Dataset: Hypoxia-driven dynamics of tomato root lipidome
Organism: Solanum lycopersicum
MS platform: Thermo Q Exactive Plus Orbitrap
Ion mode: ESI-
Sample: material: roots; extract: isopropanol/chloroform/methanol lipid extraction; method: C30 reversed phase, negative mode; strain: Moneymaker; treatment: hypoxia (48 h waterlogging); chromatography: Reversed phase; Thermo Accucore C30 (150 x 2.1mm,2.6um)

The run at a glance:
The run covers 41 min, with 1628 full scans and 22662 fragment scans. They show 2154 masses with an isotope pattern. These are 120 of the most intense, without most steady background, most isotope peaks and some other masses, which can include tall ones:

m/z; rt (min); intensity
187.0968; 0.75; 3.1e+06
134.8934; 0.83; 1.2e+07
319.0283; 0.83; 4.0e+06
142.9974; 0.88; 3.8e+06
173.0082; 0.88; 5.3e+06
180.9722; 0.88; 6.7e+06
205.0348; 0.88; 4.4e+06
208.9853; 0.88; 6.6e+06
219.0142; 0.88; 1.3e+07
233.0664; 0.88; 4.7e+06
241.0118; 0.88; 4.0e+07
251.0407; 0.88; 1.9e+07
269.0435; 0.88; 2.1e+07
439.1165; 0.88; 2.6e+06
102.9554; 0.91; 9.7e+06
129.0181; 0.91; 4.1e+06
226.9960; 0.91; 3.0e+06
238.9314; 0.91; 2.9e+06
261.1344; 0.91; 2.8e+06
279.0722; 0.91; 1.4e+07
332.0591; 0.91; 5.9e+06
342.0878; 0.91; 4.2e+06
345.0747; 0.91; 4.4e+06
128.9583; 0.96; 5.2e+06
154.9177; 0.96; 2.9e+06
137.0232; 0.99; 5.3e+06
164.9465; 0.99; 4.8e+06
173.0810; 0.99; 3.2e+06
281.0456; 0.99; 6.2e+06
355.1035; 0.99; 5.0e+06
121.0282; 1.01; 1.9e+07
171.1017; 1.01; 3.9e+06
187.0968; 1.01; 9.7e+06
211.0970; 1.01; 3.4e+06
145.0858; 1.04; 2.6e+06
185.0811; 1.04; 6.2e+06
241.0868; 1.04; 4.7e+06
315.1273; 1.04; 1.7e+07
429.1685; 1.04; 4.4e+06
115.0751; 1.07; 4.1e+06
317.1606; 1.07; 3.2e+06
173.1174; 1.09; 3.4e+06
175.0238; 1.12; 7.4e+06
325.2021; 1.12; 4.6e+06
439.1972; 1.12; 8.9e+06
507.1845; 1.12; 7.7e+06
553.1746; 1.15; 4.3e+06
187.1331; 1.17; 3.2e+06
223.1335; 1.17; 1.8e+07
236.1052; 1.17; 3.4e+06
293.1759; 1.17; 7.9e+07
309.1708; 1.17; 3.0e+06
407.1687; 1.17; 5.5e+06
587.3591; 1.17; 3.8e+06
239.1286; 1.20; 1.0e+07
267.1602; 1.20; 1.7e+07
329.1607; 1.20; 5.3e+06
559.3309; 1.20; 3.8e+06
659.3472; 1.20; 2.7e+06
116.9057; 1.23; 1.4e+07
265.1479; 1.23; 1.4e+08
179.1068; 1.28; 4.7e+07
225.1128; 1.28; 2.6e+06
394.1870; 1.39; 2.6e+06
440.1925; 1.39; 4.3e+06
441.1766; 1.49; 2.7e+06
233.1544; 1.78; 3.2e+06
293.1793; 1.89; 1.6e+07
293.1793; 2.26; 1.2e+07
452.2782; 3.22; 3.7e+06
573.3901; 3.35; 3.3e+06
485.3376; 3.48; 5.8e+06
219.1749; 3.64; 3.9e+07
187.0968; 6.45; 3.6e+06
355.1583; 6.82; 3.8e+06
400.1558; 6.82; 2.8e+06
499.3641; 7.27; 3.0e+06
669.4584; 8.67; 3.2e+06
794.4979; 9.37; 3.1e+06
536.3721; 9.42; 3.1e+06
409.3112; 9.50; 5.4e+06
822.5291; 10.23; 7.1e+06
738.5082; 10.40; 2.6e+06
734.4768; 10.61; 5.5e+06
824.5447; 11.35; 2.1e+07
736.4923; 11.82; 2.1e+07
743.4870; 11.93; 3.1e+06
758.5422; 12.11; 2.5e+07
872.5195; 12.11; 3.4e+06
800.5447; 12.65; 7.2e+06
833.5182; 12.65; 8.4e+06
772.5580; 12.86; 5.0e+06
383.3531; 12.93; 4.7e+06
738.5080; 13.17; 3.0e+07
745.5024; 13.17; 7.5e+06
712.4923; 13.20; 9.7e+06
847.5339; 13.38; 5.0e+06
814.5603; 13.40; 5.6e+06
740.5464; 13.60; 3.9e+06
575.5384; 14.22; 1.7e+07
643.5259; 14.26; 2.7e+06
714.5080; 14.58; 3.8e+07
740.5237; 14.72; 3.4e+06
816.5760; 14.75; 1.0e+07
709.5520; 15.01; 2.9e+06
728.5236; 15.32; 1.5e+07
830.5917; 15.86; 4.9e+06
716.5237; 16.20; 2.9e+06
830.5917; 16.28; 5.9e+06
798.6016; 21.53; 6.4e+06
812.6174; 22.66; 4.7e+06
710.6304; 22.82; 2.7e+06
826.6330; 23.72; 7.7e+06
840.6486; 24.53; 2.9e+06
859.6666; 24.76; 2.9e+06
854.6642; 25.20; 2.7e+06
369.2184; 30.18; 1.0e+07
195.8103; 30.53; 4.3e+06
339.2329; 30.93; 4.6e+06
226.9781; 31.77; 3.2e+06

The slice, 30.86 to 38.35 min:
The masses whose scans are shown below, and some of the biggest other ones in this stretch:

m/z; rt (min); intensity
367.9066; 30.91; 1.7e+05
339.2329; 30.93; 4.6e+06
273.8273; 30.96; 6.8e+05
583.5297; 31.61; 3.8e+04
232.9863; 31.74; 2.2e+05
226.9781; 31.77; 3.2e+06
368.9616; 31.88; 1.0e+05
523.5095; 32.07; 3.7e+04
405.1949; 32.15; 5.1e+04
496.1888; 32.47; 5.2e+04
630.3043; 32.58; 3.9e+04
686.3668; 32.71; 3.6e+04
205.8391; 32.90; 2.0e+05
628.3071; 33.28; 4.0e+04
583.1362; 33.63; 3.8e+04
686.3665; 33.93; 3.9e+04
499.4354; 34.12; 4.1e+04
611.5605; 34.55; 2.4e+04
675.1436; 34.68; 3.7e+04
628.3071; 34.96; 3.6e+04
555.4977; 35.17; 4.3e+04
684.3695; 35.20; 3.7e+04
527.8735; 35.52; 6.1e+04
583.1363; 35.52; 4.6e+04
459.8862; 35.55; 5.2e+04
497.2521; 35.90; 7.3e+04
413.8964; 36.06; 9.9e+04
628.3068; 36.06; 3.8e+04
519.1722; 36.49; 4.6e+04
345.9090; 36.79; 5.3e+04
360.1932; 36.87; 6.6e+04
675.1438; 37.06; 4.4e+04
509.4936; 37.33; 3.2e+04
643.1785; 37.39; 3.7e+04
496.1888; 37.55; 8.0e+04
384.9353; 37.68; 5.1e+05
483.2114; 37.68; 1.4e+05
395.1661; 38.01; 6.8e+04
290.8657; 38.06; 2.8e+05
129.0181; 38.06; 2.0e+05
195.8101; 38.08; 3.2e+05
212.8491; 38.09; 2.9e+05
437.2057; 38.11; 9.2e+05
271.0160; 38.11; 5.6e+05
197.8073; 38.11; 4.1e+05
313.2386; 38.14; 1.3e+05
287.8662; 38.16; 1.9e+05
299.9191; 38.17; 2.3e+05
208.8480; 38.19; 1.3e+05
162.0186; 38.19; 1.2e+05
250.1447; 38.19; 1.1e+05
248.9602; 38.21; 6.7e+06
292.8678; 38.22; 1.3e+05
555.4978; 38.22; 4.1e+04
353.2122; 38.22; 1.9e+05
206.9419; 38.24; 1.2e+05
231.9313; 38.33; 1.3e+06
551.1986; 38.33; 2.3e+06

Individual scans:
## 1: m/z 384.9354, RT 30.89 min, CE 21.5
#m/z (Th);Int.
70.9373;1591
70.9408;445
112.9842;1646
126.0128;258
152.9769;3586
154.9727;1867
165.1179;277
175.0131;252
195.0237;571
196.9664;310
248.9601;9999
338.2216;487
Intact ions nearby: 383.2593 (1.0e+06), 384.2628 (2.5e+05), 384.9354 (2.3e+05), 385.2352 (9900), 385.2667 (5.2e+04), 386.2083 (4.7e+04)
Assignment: Reads as inorganic or metal-containing ion. The spectrum may be mixed.

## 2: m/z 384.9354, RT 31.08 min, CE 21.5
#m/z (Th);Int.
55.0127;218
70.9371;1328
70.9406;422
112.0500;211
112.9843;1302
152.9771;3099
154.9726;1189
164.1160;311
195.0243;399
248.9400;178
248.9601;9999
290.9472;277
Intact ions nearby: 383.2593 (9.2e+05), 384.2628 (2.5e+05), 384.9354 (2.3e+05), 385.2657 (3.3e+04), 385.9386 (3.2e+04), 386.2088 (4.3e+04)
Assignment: Reads as inorganic or metal-containing ion. The spectrum may be mixed.

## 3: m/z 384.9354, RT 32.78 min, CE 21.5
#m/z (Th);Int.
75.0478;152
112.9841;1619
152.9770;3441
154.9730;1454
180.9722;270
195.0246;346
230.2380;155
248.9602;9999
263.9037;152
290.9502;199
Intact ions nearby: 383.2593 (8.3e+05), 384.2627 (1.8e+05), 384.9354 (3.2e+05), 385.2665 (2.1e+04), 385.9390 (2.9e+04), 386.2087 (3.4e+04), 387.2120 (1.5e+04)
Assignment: Reads as inorganic or metal-containing ion.

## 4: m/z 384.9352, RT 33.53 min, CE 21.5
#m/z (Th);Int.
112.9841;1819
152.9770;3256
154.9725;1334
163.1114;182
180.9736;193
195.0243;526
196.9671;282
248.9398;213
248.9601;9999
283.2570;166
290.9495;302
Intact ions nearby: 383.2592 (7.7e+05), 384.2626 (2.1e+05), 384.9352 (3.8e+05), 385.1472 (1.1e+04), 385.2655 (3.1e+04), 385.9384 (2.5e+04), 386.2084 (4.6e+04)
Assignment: Reads as inorganic or metal-containing ion.

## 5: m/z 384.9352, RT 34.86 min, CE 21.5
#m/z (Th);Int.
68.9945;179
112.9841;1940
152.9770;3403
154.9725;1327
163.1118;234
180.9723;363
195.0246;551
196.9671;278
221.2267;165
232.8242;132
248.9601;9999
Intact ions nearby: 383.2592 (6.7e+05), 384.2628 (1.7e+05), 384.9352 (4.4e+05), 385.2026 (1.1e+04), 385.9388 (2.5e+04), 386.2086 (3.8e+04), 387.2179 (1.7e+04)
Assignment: Reads as inorganic or metal-containing ion.

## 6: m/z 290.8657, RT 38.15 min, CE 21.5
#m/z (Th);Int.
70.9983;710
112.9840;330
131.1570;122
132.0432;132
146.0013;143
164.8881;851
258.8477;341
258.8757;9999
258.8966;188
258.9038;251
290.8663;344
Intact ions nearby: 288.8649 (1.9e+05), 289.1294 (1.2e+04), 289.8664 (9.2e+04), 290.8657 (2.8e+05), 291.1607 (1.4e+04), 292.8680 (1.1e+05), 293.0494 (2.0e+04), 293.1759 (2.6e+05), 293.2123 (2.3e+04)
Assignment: Reads as inorganic or metal-containing ion. This scan alone may not settle the call.

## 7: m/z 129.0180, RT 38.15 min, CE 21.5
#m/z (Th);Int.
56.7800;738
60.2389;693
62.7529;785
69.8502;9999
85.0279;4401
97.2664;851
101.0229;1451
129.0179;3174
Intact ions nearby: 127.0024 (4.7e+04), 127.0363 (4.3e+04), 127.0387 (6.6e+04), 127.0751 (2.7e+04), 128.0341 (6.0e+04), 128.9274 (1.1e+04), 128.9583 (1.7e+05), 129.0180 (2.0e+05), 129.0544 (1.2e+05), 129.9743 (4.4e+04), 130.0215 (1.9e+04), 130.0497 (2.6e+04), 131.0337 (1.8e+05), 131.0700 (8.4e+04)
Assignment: Ion C5H5O4-, likely [M-H]- of C5H6O4; structure open. Some main peaks are unassigned, so the spectrum may be mixed. The spectrum may be mixed.

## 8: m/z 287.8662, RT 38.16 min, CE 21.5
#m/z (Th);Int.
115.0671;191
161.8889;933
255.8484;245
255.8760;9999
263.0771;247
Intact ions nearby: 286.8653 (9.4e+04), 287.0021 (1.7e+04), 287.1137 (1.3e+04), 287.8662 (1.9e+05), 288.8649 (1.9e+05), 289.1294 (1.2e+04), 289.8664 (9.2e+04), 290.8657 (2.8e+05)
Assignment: Reads as inorganic or metal-containing ion. This scan alone may not settle the call.

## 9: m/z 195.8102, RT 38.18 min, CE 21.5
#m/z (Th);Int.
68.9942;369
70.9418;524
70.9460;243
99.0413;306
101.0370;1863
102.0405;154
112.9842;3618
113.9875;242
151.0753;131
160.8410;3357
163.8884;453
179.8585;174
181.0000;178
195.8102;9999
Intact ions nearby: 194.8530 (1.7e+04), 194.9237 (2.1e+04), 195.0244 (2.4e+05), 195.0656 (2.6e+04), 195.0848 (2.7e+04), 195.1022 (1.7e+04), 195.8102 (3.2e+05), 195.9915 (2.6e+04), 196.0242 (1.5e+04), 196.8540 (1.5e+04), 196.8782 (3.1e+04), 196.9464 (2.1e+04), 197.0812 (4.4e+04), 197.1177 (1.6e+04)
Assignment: Reads as inorganic or metal-containing ion.

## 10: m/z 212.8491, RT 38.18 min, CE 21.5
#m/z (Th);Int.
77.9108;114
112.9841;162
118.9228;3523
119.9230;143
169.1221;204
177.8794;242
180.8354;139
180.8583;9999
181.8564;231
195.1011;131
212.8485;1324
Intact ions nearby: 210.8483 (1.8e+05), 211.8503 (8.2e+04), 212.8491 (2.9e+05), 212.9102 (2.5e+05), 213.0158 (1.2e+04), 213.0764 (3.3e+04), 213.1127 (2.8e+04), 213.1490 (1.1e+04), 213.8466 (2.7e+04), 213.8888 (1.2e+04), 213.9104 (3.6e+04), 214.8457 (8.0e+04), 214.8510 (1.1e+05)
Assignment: Reads as inorganic or metal-containing ion. The spectrum may be mixed.

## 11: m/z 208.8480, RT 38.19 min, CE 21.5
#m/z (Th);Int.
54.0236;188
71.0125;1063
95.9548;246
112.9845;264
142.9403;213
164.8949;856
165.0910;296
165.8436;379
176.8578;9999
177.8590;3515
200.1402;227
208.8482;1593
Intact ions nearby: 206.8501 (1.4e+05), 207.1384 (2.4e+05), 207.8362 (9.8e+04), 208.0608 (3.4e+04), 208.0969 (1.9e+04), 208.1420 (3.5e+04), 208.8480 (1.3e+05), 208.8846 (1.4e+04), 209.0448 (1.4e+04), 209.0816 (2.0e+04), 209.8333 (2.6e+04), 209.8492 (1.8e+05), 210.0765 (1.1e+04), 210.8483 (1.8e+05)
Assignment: Reads as inorganic or metal-containing ion.

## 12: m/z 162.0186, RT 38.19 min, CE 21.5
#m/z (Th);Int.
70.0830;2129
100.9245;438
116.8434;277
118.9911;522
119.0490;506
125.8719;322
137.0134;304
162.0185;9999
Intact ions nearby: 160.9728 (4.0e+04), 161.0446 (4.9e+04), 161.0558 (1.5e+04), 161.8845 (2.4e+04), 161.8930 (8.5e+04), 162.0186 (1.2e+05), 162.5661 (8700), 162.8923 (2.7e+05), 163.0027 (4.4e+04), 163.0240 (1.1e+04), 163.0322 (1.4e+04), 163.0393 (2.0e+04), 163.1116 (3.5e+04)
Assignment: Reads as inorganic or metal-containing ion. This scan alone may not settle the call.

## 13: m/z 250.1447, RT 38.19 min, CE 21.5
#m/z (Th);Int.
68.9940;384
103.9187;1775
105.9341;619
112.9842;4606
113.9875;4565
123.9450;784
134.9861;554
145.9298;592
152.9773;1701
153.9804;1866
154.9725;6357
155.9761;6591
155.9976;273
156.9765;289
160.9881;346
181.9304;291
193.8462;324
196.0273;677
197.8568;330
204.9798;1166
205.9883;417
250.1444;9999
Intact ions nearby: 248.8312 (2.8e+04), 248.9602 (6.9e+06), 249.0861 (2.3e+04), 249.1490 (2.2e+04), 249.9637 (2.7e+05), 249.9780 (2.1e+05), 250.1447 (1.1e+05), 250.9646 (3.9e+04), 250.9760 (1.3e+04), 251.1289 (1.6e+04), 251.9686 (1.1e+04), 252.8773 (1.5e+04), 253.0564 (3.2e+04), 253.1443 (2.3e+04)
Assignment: Reads as inorganic or metal-containing ion. The spectrum may be mixed.

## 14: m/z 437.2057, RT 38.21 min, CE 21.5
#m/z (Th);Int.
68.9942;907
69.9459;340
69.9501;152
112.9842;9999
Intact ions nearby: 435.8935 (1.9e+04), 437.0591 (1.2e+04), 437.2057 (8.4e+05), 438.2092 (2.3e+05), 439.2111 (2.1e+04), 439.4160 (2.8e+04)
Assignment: Tentative composition C23H30N2NaO5-. Another ion of the same compound would help confirm this.

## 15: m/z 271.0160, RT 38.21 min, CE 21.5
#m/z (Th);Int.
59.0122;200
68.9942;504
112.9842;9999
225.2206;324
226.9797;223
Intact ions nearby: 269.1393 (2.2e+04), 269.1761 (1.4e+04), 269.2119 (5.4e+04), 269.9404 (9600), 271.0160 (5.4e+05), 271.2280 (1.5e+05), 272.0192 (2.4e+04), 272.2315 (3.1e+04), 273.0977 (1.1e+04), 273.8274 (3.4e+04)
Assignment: Reads as inorganic or metal-containing ion.

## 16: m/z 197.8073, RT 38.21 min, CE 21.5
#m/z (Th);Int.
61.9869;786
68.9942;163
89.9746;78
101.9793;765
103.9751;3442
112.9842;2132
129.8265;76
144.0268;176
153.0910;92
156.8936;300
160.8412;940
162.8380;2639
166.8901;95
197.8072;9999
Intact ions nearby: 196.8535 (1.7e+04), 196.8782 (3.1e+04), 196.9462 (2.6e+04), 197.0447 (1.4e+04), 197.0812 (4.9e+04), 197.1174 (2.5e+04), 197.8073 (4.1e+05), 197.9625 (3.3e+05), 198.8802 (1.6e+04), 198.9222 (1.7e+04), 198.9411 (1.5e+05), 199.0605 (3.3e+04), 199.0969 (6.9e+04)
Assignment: Reads as inorganic or metal-containing ion. The spectrum may be mixed.

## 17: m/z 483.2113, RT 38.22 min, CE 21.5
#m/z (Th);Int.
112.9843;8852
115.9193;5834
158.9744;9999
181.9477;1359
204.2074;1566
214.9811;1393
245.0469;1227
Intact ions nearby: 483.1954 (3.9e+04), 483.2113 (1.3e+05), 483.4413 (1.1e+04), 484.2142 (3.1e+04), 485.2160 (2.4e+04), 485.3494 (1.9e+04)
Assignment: Tentative composition C24H30F3N2O5-. Another ion of the same compound would help confirm this.

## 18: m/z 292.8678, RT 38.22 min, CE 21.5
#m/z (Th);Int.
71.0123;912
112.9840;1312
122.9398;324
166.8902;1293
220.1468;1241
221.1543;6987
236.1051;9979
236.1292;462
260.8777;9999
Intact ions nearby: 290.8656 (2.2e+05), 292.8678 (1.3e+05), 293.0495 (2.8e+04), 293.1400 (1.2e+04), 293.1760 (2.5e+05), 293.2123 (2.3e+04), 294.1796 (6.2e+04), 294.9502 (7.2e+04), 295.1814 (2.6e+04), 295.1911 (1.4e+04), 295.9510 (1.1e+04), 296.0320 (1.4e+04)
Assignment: Reads as inorganic or metal-containing ion. This scan alone may not settle the call. The spectrum may be mixed.

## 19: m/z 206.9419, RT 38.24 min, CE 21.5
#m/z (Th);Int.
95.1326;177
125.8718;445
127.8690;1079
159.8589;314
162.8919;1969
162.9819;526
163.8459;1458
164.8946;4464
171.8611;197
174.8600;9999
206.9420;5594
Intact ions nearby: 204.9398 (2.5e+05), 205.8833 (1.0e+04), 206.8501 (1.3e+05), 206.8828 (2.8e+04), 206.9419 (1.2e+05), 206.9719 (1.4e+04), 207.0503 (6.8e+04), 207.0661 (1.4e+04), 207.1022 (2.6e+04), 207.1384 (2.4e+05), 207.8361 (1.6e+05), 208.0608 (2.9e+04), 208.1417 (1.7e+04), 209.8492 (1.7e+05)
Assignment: Reads as inorganic or metal-containing ion. The spectrum may be mixed.

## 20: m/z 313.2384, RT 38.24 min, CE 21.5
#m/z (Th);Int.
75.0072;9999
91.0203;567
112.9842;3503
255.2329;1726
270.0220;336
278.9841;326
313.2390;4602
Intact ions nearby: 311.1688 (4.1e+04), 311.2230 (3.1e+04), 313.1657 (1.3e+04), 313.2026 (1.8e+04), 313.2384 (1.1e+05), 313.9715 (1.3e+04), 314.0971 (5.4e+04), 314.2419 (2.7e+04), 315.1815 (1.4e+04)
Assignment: Ion C18H33O4-, likely [M-H]- of C18H34O4; structure open. Some main peaks are unassigned, so the spectrum may be mixed.

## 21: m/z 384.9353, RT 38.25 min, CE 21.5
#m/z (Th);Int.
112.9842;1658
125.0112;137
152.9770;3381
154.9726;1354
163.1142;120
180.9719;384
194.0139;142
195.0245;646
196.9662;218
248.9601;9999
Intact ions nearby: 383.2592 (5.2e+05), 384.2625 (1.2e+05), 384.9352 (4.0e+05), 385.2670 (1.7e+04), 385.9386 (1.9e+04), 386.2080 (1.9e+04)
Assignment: Reads as inorganic or metal-containing ion.

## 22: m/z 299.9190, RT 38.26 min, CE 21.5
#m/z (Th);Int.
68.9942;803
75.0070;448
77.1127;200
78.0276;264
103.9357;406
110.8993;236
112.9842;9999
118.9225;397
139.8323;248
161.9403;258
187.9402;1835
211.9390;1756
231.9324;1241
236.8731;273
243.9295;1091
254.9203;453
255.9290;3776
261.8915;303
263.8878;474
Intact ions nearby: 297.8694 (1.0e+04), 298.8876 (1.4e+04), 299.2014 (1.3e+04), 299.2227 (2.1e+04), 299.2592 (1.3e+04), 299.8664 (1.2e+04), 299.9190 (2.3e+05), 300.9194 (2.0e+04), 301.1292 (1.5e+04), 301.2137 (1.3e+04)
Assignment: Reads as inorganic or metal-containing ion.

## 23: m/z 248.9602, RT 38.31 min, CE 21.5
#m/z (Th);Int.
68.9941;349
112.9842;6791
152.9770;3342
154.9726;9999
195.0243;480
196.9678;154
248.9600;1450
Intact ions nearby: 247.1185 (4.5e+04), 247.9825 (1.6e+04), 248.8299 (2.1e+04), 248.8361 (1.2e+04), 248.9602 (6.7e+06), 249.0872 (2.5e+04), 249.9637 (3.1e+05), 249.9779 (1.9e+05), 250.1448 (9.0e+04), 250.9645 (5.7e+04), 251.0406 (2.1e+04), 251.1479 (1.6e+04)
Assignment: Reads as inorganic or metal-containing ion.

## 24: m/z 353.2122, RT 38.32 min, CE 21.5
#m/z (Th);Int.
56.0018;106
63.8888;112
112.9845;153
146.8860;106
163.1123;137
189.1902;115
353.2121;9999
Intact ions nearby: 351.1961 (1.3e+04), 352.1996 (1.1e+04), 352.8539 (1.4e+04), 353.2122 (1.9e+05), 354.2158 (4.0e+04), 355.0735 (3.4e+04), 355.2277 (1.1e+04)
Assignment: Tentative composition C23H29O3-. This scan alone may not settle the call.

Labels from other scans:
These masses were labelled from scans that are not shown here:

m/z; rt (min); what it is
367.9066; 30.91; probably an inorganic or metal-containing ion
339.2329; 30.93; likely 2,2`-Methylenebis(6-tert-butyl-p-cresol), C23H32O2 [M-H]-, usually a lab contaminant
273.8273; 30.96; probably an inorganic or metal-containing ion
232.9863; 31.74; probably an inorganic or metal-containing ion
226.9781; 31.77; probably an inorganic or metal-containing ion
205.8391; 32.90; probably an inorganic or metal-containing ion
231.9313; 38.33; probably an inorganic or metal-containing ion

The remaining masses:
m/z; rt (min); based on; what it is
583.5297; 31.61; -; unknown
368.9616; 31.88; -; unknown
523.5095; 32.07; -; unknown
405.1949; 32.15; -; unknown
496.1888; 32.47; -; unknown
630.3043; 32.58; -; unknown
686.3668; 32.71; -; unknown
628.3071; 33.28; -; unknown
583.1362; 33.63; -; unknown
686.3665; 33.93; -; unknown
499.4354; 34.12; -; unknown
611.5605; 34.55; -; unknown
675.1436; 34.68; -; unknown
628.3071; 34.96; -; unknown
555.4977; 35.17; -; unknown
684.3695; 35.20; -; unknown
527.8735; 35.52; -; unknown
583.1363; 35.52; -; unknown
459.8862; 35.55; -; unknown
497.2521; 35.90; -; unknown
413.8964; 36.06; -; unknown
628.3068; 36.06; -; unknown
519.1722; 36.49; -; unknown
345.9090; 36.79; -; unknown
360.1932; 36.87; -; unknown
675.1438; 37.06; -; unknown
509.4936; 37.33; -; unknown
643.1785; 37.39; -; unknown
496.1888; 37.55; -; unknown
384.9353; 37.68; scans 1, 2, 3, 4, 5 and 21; probably an inorganic or metal-containing ion
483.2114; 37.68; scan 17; tentatively C24H30F3N2O5-
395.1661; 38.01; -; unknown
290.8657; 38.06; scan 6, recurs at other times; probably an inorganic or metal-containing ion (perhaps background, or a peak's tail)
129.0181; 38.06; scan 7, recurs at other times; probably C5H6O4 [M-H]- (the spectrum may be mixed) (perhaps background, or a peak's tail)
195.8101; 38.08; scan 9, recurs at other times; probably an inorganic or metal-containing ion (perhaps background, or a peak's tail)
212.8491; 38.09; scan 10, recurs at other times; probably an inorganic or metal-containing ion (perhaps background, or a peak's tail)
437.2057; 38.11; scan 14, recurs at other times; tentatively C23H30N2NaO5- (perhaps background, or a peak's tail)
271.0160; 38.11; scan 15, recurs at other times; probably an inorganic or metal-containing ion (perhaps background, or a peak's tail)
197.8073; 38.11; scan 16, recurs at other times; probably an inorganic or metal-containing ion (perhaps background, or a peak's tail)
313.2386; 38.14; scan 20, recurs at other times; probably C18H34O4 [M-H]- (the spectrum may be mixed) (perhaps background, or a peak's tail)
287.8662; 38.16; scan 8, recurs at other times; probably an inorganic or metal-containing ion (perhaps background, or a peak's tail)
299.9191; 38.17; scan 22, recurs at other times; probably an inorganic or metal-containing ion (perhaps background, or a peak's tail)
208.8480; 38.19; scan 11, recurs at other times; probably an inorganic or metal-containing ion (perhaps background, or a peak's tail)
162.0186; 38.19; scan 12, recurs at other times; probably an inorganic or metal-containing ion (perhaps background, or a peak's tail)
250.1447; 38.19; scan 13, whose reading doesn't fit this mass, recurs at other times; unknown (perhaps background, or a peak's tail)
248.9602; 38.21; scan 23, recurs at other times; probably an inorganic or metal-containing ion (perhaps background, or a peak's tail)
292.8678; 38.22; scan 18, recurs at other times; probably an inorganic or metal-containing ion (perhaps background, or a peak's tail)
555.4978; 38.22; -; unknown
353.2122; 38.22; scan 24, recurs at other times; tentatively C23H29O3- (perhaps background, or a peak's tail)
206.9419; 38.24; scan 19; probably an inorganic or metal-containing ion
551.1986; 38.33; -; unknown